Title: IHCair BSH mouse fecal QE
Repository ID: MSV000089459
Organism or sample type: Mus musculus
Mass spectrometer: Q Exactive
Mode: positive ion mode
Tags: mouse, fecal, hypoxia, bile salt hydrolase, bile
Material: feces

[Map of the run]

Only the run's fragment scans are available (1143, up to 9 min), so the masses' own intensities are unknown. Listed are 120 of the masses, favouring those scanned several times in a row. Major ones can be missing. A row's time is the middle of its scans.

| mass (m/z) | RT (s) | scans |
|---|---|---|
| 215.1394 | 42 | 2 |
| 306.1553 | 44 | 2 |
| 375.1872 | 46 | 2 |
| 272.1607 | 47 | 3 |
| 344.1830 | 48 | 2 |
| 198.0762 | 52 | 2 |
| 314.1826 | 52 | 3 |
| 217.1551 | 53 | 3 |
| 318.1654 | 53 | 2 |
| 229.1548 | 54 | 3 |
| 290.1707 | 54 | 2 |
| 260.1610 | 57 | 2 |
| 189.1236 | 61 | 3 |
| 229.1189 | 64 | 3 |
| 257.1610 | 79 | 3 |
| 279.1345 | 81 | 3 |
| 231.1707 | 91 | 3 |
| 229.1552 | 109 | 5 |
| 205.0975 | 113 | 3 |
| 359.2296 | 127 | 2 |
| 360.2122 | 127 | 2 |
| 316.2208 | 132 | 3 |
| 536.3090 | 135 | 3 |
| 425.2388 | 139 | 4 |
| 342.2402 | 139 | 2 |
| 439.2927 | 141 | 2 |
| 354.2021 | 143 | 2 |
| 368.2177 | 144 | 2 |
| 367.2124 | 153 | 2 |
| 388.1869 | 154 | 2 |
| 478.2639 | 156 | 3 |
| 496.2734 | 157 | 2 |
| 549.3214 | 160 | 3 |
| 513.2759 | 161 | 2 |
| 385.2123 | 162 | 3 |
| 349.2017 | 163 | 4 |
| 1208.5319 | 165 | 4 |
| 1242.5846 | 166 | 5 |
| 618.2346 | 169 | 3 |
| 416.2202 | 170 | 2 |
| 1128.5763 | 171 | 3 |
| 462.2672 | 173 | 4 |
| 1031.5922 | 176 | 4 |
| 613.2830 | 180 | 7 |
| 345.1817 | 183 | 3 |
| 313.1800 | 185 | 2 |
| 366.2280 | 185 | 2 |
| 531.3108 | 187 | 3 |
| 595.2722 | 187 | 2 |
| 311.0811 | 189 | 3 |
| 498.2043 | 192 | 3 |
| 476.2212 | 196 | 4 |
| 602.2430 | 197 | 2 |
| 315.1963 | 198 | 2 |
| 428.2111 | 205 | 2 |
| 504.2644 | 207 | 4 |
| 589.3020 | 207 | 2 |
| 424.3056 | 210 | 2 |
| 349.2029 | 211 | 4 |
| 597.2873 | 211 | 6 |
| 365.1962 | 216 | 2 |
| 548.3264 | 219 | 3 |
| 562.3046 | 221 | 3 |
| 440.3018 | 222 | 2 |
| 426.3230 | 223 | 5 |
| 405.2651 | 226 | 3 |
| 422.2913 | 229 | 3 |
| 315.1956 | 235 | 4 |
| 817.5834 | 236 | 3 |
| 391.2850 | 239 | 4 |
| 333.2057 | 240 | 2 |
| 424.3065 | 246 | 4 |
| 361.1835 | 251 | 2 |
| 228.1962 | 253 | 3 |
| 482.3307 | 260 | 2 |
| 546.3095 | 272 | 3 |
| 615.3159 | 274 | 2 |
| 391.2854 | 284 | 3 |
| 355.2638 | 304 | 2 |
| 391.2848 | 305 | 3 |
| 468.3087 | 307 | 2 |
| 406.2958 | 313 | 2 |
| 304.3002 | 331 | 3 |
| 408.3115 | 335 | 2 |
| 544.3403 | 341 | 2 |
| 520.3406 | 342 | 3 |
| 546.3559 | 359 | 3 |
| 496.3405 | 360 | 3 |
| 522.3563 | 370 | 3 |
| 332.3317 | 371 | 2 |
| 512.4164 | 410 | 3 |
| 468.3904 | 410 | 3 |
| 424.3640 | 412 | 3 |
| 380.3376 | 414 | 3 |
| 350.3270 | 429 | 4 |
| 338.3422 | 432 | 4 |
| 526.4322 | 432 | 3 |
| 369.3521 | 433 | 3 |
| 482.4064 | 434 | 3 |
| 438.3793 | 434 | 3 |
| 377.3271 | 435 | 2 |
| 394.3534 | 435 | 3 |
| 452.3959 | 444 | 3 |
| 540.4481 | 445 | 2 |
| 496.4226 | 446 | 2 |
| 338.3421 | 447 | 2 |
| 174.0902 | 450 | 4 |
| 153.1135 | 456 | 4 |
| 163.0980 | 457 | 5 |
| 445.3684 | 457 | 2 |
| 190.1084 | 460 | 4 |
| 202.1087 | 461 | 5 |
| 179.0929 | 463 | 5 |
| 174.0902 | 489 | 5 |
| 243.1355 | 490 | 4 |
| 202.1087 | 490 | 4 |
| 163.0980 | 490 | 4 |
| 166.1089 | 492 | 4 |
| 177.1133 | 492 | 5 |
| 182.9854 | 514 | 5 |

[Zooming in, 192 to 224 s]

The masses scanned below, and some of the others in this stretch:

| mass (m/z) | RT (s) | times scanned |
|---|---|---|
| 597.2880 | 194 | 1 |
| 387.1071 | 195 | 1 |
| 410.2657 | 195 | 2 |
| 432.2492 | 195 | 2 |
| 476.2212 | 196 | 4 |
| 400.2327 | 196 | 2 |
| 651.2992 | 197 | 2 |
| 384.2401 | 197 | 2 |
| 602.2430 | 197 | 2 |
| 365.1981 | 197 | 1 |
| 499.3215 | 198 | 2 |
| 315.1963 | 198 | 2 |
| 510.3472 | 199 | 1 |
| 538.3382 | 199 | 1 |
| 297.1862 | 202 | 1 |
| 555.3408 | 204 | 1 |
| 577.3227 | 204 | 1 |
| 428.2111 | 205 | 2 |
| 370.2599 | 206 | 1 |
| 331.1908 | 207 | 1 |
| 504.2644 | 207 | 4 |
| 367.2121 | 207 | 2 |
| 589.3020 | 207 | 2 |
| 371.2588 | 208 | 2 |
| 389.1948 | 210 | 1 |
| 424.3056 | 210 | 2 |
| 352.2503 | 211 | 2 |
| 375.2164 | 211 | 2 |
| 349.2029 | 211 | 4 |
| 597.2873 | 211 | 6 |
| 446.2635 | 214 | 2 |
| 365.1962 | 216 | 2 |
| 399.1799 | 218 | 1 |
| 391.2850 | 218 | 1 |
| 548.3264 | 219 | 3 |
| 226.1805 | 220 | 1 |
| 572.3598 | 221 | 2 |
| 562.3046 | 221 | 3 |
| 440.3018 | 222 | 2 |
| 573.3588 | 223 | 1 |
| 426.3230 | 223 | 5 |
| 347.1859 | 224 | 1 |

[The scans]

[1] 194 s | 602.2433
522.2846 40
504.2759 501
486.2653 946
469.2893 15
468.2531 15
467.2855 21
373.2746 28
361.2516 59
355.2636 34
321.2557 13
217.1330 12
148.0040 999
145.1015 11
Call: Level 3: C26H45NO9S2 | [M+Na]+ | CC(CCC(=O)NCCS(=O)(=O)O)C1CCC2C3CCC4CC(OS(=O)(=O)O)CCC4(C)C3CC(O)C12C or isomer The isomer CC(CCC(=O)NCCS(=O)(=O)O)C1CCC2C3C(O)CC4CC(OS(=O)(=O)O)CCC4(C)C3CCC12C fits about as well.
Fragment ions:
522.2846 C26H45NNaO6S+ loss of SO3
504.2759 C26H43NNaO5S+ loss of H2O4S
486.2653 C25H42O7S+•

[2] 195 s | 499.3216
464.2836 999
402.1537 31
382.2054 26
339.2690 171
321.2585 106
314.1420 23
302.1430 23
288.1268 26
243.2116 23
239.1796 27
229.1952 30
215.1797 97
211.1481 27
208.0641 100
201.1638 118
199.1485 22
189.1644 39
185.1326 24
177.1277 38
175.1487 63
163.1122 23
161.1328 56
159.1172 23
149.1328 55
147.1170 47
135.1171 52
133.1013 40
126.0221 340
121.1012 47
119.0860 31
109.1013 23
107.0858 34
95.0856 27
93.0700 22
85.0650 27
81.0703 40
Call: Tentative composition C26H47N2O5S+. Likely class: Steroids and steroid derivatives.
Fragment ions:
464.2836 C26H42NO4S+ loss of H2O + NH3
339.2690 C24H35O+
215.1797 C16H23+
208.0641 C7H14NO4S+
201.1638 C15H21+
175.1487 C13H19+
161.1328 C12H17+
149.1328 C11H17+
147.1170 C11H15+
135.1171 C10H15+
133.1013 C10H13+
126.0221 C2H8NO3S+
121.1012 C9H13+
81.0703 C6H9+
Possible structures (probability):
CC(CCC(=O)NCCS(=O)(=O)O)C1CCC2C3CC=C4CC(O)CCC4(C)C3CCC12C as [M+NH4]+ (0.09)
CC(CCC(=O)NCCS(=O)(=O)O)C1CCC2C3C(O)CC4CC=CCC4(C)C3CCC12C as [M+NH4]+ (in silico) (0.03)
CC(CCC(=O)NCCS(=O)(=O)O)C1CCC2C3C(O)CC4CC(N)CCC4(C)C3CCC12C as [M+H]+ (0.03)
other (0.85)

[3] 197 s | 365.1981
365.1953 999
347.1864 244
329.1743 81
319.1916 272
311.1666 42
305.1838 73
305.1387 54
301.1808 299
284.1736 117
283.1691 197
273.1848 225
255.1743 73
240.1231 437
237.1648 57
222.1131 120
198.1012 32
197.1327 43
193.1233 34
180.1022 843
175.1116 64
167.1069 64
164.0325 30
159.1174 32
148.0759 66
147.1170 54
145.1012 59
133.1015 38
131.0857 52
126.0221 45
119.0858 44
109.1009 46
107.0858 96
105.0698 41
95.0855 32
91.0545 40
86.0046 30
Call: Tentative composition C20H29O6+. This scan alone may not settle the call.

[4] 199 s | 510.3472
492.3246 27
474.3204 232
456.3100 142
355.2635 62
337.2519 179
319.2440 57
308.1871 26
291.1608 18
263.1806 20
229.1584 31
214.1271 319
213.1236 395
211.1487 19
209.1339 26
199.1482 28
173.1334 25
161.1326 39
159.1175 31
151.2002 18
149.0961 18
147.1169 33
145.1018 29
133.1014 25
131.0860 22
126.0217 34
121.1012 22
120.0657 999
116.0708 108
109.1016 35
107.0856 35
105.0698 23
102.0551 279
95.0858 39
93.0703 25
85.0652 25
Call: By mass alone: 120.0657 C4H10NO3+, 116.0708 C5H10NO2+, 102.0551 C4H8NO2+. No formula scored well. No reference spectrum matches.

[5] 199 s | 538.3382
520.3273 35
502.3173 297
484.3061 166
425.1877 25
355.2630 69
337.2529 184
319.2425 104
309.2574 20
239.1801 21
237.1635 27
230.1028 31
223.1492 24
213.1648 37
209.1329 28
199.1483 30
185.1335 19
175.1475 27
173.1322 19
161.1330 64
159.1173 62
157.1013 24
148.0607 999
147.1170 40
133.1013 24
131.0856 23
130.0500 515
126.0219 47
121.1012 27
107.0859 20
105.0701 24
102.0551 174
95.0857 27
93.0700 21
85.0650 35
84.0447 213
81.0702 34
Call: Ion C29H48NO8+, likely [M+H]+ of C29H47NO8; structure open. Likely class: Steroids and steroid derivatives.
Fragment ions:
502.3173 C29H44NO6+ loss of 2 H2O
484.3061 C29H42NO5+ loss of 3 H2O
355.2630 C24H35O2+
161.1330 C12H17+
159.1173 C12H15+
148.0607 C5H10NO4+
147.1170 C11H15+
130.0500 C5H8NO3+
102.0551 C4H8NO2+
84.0447 C4H6NO+

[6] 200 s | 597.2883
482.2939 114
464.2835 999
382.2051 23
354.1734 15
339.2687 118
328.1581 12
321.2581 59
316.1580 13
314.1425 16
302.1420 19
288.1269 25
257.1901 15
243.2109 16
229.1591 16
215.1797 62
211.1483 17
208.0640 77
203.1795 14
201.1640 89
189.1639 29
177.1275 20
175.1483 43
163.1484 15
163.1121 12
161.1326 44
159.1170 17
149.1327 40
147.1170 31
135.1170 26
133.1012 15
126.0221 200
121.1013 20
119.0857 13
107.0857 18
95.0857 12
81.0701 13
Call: The ion is C26H49N2O9S2+.

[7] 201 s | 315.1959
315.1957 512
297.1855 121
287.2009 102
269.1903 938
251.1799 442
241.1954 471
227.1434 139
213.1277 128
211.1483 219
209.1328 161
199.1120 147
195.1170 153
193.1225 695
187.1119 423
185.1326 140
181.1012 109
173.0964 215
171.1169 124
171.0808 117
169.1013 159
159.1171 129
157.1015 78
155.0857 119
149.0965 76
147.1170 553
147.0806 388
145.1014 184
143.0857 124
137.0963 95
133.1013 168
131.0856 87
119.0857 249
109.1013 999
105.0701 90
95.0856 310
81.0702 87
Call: The ion is C20H27O3+.
Fragment ions:
315.1957 C20H27O3+ precursor
297.1855 C20H25O2+ loss of H2O
287.2009 C19H27O2+ loss of CO
269.1903 C19H25O+ loss of CH2O2
251.1799 C19H23+ loss of CH2O2 + H2O
241.1954 C18H25+ loss of C2H2O3
227.1434 C16H19O+ loss of C4H8O2
213.1277 C15H17O+
211.1483 C16H19+
209.1328 C16H17+
199.1120 C14H15O+
195.1170 C15H15+
193.1225 C12H17O2+
187.1119 C13H15O+
185.1326 C14H17+
181.1012 C14H13+
173.0964 C12H13O+
171.1169 C13H15+
171.0808 C12H11O+
169.1013 C13H13+
159.1171 C12H15+
157.1015 C12H13+
155.0857 C12H11+
149.0965 C10H13O+
147.1170 C11H15+
147.0806 C10H11O+
145.1014 C11H13+
143.0857 C11H11+
137.0963 C9H13O+
133.1013 C10H13+
131.0856 C10H11+
119.0857 C9H11+
109.1013 C8H13+
105.0701 C8H9+
95.0856 C7H11+
81.0702 C6H9+

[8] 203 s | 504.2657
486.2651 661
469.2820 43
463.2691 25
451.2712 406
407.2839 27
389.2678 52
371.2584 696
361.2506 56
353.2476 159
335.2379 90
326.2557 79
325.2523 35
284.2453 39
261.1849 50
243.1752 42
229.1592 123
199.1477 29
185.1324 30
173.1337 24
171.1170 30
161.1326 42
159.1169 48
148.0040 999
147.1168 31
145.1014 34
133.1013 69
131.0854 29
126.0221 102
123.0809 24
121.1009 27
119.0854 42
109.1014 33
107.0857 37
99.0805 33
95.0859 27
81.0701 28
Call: Tentative composition C24H42NO8S+. This scan alone may not settle the call.

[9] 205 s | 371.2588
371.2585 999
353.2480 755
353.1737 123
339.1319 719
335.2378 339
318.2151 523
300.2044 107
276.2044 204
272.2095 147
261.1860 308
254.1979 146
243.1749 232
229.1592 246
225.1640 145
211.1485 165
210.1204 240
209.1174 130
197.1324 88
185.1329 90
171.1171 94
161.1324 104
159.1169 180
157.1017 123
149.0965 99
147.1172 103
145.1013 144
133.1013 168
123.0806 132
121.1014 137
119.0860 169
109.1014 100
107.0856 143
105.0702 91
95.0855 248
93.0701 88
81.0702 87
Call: The ion is C24H35O3+. Likely class: Steroids and steroid derivatives. Possibly formed in the source.
Fragment ions:
371.2585 C24H35O3+ precursor
353.2480 C24H33O2+ loss of H2O
335.2378 C24H31O+ loss of 2 H2O
261.1860 C17H25O2+
243.1749 C17H23O+
229.1592 C16H21O+
225.1640 C17H21+
211.1485 C16H19+
209.1174 C12H17O3+
197.1324 C15H17+
185.1329 C14H17+
171.1171 C13H15+
161.1324 C12H17+
159.1169 C12H15+
157.1017 C12H13+
149.0965 C10H13O+
147.1172 C11H15+
145.1013 C11H13+
133.1013 C10H13+
123.0806 C8H11O+
121.1014 C9H13+
119.0860 C9H11+
109.1014 C8H13+
107.0856 C8H11+
105.0702 C8H9+
95.0855 C7H11+
93.0701 C7H9+
81.0702 C6H9+

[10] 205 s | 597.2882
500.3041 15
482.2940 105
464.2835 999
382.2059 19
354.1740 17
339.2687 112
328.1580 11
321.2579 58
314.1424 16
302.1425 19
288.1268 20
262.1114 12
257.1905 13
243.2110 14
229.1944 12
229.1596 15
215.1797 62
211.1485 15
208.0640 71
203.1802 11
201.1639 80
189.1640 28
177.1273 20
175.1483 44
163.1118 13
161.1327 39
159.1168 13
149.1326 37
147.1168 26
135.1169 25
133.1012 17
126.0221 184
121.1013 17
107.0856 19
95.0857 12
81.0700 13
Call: The ion is C26H49N2O9S2+.

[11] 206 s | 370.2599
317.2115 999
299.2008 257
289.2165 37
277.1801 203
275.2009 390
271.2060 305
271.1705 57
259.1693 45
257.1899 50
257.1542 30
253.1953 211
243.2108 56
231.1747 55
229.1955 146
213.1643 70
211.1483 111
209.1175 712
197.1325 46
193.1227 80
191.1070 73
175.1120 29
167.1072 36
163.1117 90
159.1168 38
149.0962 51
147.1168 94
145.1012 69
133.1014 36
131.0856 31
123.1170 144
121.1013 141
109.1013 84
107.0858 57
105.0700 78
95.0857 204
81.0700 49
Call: Ion C20H36NO5+, likely [M+NH4]+ of C20H32O5; structure open.
Fragment ions:
317.2115 C20H29O3+ loss of 2 H2O + NH3
299.2008 C20H27O2+
277.1801 C17H25O3+
275.2009 C18H27O2+
271.2060 C19H27O+
271.1705 C18H23O2+
259.1693 C17H23O2+
257.1899 C18H25O+
253.1953 C19H25+
243.2108 C18H27+
229.1955 C17H25+
209.1175 C12H17O3+
197.1325 C15H17+
193.1227 C12H17O2+
191.1070 C12H15O2+
163.1117 C11H15O+
149.0962 C10H13O+
147.1168 C11H15+
145.1012 C11H13+
123.1170 C9H15+
121.1013 C9H13+
109.1013 C8H13+
107.0858 C8H11+
105.0700 C8H9+
95.0857 C7H11+
81.0700 C6H9+

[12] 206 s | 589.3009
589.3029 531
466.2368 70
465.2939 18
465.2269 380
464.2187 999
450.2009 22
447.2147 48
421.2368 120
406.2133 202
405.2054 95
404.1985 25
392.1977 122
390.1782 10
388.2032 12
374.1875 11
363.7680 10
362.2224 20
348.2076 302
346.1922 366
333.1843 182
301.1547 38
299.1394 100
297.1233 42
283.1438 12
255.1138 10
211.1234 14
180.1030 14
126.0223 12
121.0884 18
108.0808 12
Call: Ion C33H41N4O6+, likely [M+H]+ of C33H40N4O6; structure open. Likely class: Tetrapyrroles and derivatives.
Fragment ions:
589.3029 C33H41N4O6+ precursor
465.2269 C28H33O6+
464.2187 C26H30N3O5+
421.2368 C27H33O4+
406.2133 C24H28N3O3+
405.2054 C26H29O4+
392.1977 C23H26N3O3+
348.2076 C22H26N3O+
346.1922 C22H24N3O+
333.1843 C23H25O2+
299.1394 C17H19N2O3+
297.1233 C17H17N2O3+
Possible structures for C33H40N4O6 [M+H]+ (probability):
CC=C1C(=CC2=NC(=Cc3[nH]c(CC4NC(=O)C(CC)=C4C)c(C)c3CCC(=O)O)C(CCC(=O)O)=C2C)NC(=O)C1C (in silico) (0.10)
other (0.90)

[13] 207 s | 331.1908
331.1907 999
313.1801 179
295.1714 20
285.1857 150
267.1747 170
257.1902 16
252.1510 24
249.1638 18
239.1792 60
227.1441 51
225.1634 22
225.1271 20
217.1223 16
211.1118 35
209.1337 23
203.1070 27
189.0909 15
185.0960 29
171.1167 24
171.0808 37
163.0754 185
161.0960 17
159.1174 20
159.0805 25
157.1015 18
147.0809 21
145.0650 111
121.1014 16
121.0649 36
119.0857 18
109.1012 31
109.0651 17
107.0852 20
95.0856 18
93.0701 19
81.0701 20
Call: The ion is C20H27O4+.
Fragment ions:
331.1907 C20H27O4+ precursor
313.1801 C20H25O3+ loss of H2O
285.1857 C19H25O2+ loss of CH2O2
267.1747 C19H23O+ loss of CH2O2 + H2O
257.1902 C18H25O+ loss of C2H2O3
252.1510 C18H20O+•
249.1638 C19H21+
239.1792 C18H23+ loss of C2H4O4
227.1441 C16H19O+
225.1634 C17H21+
225.1271 C16H17O+
217.1223 C14H17O2+
211.1118 C15H15O+
209.1337 C16H17+
203.1070 C13H15O2+
189.0909 C12H13O2+
185.0960 C13H13O+
171.1167 C13H15+
171.0808 C12H11O+
163.0754 C10H11O2+
161.0960 C11H13O+
159.1174 C12H15+
159.0805 C11H11O+
157.1015 C12H13+
147.0809 C10H11O+
145.0650 C10H9O+
121.1014 C9H13+
121.0649 C8H9O+
119.0857 C9H11+
109.1012 C8H13+
109.0651 C7H9O+
107.0852 C8H11+
95.0856 C7H11+
93.0701 C7H9+
81.0701 C6H9+

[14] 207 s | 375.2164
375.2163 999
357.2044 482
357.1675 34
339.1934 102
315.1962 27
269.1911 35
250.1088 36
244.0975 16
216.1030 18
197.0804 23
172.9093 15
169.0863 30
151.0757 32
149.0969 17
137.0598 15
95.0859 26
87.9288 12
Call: Elutes with scan 11, and the two masses fit one molecule, C20H32O5, as [M+NH4]+ there and [M+Na]+ here. The ion is then C20H32NaO5+.
Fragment ions:
375.2163 C20H32NaO5+ precursor
357.2044 C20H30NaO4+ loss of H2O
315.1962 C20H27O3+
269.1911 C19H25O+
197.0804 C10H13O4+
169.0863 C9H13O3+
151.0757 C9H11O2+
95.0859 C7H11+
Possible structures for C20H32O5 [M+Na]+ (probability):
Prostaglandin E2, CCCCCC(O)C=CC1C(O)CC(=O)C1CC=CCCCC(=O)O (0.14)
PGI2, CCCCCC(O)C=CC1C(O)CC2OC(=CCCCC(=O)O)CC21 (0.11)
CC1=CC(=O)CC(C)(O)C2C(O)CC(C)(O)C2C(=O)C(C(C)C)CC1 (0.05)
other (0.70)

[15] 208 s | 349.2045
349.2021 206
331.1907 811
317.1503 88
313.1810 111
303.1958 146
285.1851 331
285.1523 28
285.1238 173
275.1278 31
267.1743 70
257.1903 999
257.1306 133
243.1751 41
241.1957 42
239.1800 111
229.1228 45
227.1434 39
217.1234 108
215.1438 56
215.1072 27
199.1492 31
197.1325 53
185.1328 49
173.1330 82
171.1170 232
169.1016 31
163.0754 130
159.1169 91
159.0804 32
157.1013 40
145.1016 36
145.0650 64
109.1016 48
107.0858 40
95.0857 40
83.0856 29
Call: By mass alone: 173.1330 C13H17+, 171.1170 C13H15+, 159.1169 C12H15+. No formula scored well. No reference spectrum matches.

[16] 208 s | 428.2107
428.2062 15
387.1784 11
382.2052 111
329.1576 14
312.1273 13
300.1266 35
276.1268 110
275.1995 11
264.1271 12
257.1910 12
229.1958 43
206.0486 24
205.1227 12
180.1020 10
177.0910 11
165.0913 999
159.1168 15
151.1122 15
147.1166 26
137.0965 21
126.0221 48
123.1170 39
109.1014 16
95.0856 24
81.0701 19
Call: Ion C21H34NO6S+, likely [M+H]+ of C21H33NO6S; structure open. Likely class: Benzopyrans.
Fragment ions:
428.2062 C21H34NO6S+ precursor
382.2052 C20H32NO4S+ loss of CH2O2
276.1268 C12H22NO4S+
229.1958 C17H25+
165.0913 C10H13O2+
126.0221 C2H8NO3S+
Possible structures for C21H33NO6S [M+H]+ (probability):
Cc1c(C)c2c(c(C)c1O)CCC(C)(CCCC(C)C(=O)NCCS(=O)(=O)O)O2 (in silico) (0.18)
other (0.82)

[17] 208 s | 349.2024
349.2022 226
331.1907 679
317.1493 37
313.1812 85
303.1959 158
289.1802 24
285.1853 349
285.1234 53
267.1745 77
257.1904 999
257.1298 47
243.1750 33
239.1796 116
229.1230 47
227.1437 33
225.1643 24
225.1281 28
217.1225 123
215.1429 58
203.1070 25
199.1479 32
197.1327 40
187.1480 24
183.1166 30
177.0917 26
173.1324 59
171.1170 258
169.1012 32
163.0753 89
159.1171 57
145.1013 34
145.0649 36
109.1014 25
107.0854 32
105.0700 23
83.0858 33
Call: The ion is C20H29O5+.
Fragment ions:
349.2022 C20H29O5+ precursor
331.1907 C20H27O4+ loss of H2O
313.1812 C20H25O3+ loss of 2 H2O
303.1959 C19H27O3+ loss of CH2O2
285.1853 C19H25O2+ loss of CH2O2 + H2O
267.1745 C19H23O+
257.1904 C18H25O+ loss of C2H4O4
239.1796 C18H23+
229.1230 C15H17O2+
217.1225 C14H17O2+
215.1429 C15H19O+
173.1324 C13H17+
171.1170 C13H15+
163.0753 C10H11O2+
159.1171 C12H15+

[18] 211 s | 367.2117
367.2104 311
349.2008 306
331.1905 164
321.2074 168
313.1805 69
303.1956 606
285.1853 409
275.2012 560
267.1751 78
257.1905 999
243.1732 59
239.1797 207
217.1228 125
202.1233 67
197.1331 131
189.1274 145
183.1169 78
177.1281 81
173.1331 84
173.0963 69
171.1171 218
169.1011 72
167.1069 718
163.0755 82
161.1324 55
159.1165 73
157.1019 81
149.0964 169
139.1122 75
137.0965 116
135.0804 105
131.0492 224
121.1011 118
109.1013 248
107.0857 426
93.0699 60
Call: The ion is C20H31O6+.
Fragment ions:
367.2104 C20H31O6+ precursor
349.2008 C20H29O5+ loss of H2O
331.1905 C20H27O4+ loss of 2 H2O
321.2074 C19H29O4+ loss of CH2O2
313.1805 C20H25O3+ loss of 3 H2O
303.1956 C19H27O3+ loss of CH2O2 + H2O
285.1853 C19H25O2+
275.2012 C18H27O2+ loss of C2H4O4
267.1751 C19H23O+
257.1905 C18H25O+
239.1797 C18H23+
217.1228 C14H17O2+
197.1331 C15H17+
189.1274 C13H17O+
183.1169 C14H15+
177.1281 C12H17O+
173.1331 C13H17+
173.0963 C12H13O+
171.1171 C13H15+
169.1011 C13H13+
167.1069 C10H15O2+
163.0755 C10H11O2+
161.1324 C12H17+
159.1165 C12H15+
157.1019 C12H13+
149.0964 C10H13O+
139.1122 C9H15O+
137.0965 C9H13O+
135.0804 C9H11O+
131.0492 C9H7O+
121.1011 C9H13+
109.1013 C8H13+
107.0857 C8H11+
93.0699 C7H9+

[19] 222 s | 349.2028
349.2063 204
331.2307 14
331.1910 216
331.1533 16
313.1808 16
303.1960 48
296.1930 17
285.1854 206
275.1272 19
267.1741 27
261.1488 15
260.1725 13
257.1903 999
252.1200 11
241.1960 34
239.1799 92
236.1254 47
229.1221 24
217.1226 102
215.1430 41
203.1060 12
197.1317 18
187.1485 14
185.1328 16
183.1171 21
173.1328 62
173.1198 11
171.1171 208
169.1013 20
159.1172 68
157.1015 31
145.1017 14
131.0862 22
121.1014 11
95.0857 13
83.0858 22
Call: Ion C20H29O5+, likely [M+H]+ of C20H28O5; structure open.
Fragment ions:
331.1910 C20H27O4+ loss of H2O
303.1960 C19H27O3+ loss of CH2O2
285.1854 C19H25O2+ loss of CH2O2 + H2O
257.1903 C18H25O+ loss of C2H4O4
239.1799 C18H23+
217.1226 C14H17O2+
215.1430 C15H19O+
173.1328 C13H17+
171.1171 C13H15+
159.1172 C12H15+
Possible structures for C20H28O5 [M+H]+ (probability):
Gibberellin A14, C=C1CC23CC1CCC2C1(C)CCC(O)C(C)(C(=O)O)C1C3C(=O)O (0.31)
other (0.69)

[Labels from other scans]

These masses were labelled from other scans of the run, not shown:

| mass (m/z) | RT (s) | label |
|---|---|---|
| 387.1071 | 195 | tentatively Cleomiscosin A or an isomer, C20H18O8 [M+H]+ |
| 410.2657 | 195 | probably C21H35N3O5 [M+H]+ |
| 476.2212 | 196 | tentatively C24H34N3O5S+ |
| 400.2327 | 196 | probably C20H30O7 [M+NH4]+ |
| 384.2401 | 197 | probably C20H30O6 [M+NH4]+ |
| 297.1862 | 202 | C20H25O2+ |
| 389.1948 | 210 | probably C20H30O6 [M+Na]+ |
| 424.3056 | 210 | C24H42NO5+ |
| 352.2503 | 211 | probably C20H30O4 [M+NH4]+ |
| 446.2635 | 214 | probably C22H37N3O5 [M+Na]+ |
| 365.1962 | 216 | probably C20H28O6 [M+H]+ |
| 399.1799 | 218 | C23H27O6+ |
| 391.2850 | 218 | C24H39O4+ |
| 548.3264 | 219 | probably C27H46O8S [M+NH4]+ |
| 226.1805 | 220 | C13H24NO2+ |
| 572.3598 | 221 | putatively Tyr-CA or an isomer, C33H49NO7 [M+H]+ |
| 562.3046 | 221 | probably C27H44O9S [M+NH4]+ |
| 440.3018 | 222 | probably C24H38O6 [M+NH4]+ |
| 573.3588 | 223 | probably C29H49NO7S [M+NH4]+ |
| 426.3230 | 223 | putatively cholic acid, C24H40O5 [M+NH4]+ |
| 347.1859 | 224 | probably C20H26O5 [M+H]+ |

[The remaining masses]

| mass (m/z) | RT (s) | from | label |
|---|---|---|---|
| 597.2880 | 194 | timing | probably [M+NH4]+ of the molecule that gives 602.2430 (C26H45NO9S2) |
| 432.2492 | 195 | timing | probably [M+Na]+ of the molecule that gives 410.2657 (C21H35N3O5) |
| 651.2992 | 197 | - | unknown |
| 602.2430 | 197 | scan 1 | tentatively CC(CCC(=O)NCCS(=O)(=O)O)C1CCC2C3CCC4CC(OS(=O)(=O)O)CCC4(C)C3CC(O)C12C or an isomer, C26H45NO9S2 [M+Na]+ |
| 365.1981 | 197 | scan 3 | tentatively C20H29O6+ |
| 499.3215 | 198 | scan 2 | tentatively C26H47N2O5S+ |
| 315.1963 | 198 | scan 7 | C20H27O3+ |
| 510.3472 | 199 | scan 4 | unknown |
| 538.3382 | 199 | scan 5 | probably C29H47NO8 [M+H]+ |
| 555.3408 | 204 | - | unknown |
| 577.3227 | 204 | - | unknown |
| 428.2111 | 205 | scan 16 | probably C21H33NO6S [M+H]+ |
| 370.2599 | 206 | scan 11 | probably C20H32O5 [M+NH4]+ |
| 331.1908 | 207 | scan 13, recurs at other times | C20H27O4+ (perhaps background, or a peak's tail) |
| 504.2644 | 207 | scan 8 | tentatively C24H42NO8S+ |
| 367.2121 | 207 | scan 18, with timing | probably [M+H]+ of the molecule that gives 389.1948 (C20H30O6) |
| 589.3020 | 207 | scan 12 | probably C33H40N4O6 [M+H]+ |
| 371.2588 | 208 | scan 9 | C24H35O3+ |
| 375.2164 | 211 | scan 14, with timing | probably [M+Na]+ of the molecule that gives 370.2599 (C20H32O5) |
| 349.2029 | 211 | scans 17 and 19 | probably C20H28O5 [M+H]+ |
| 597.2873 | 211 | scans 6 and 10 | probably C26H49N2O9S2+ |

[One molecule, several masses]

- At 195 s, 2 masses probably come from one molecule, C21H35N3O5: 410.2657 [M+H]+ and 432.2492 [M+Na]+.
- At 197 s, 2 masses probably come from one molecule, tentatively CC(CCC(=O)NCCS(=O)(=O)O)C1CCC2C3CCC4CC(OS(=O)(=O)O)CCC4(C)C3CC(O)C12C or an isomer (C26H45NO9S2): 602.2430 [M+Na]+ and 597.2880 [M+NH4]+.
- At 206 s, 2 masses probably come from one molecule, C20H32O5: 370.2599 [M+NH4]+ and 375.2164 [M+Na]+.
- At 210 s, 2 masses probably come from one molecule, C20H30O6: 389.1948 [M+Na]+ and 367.2121 [M+H]+.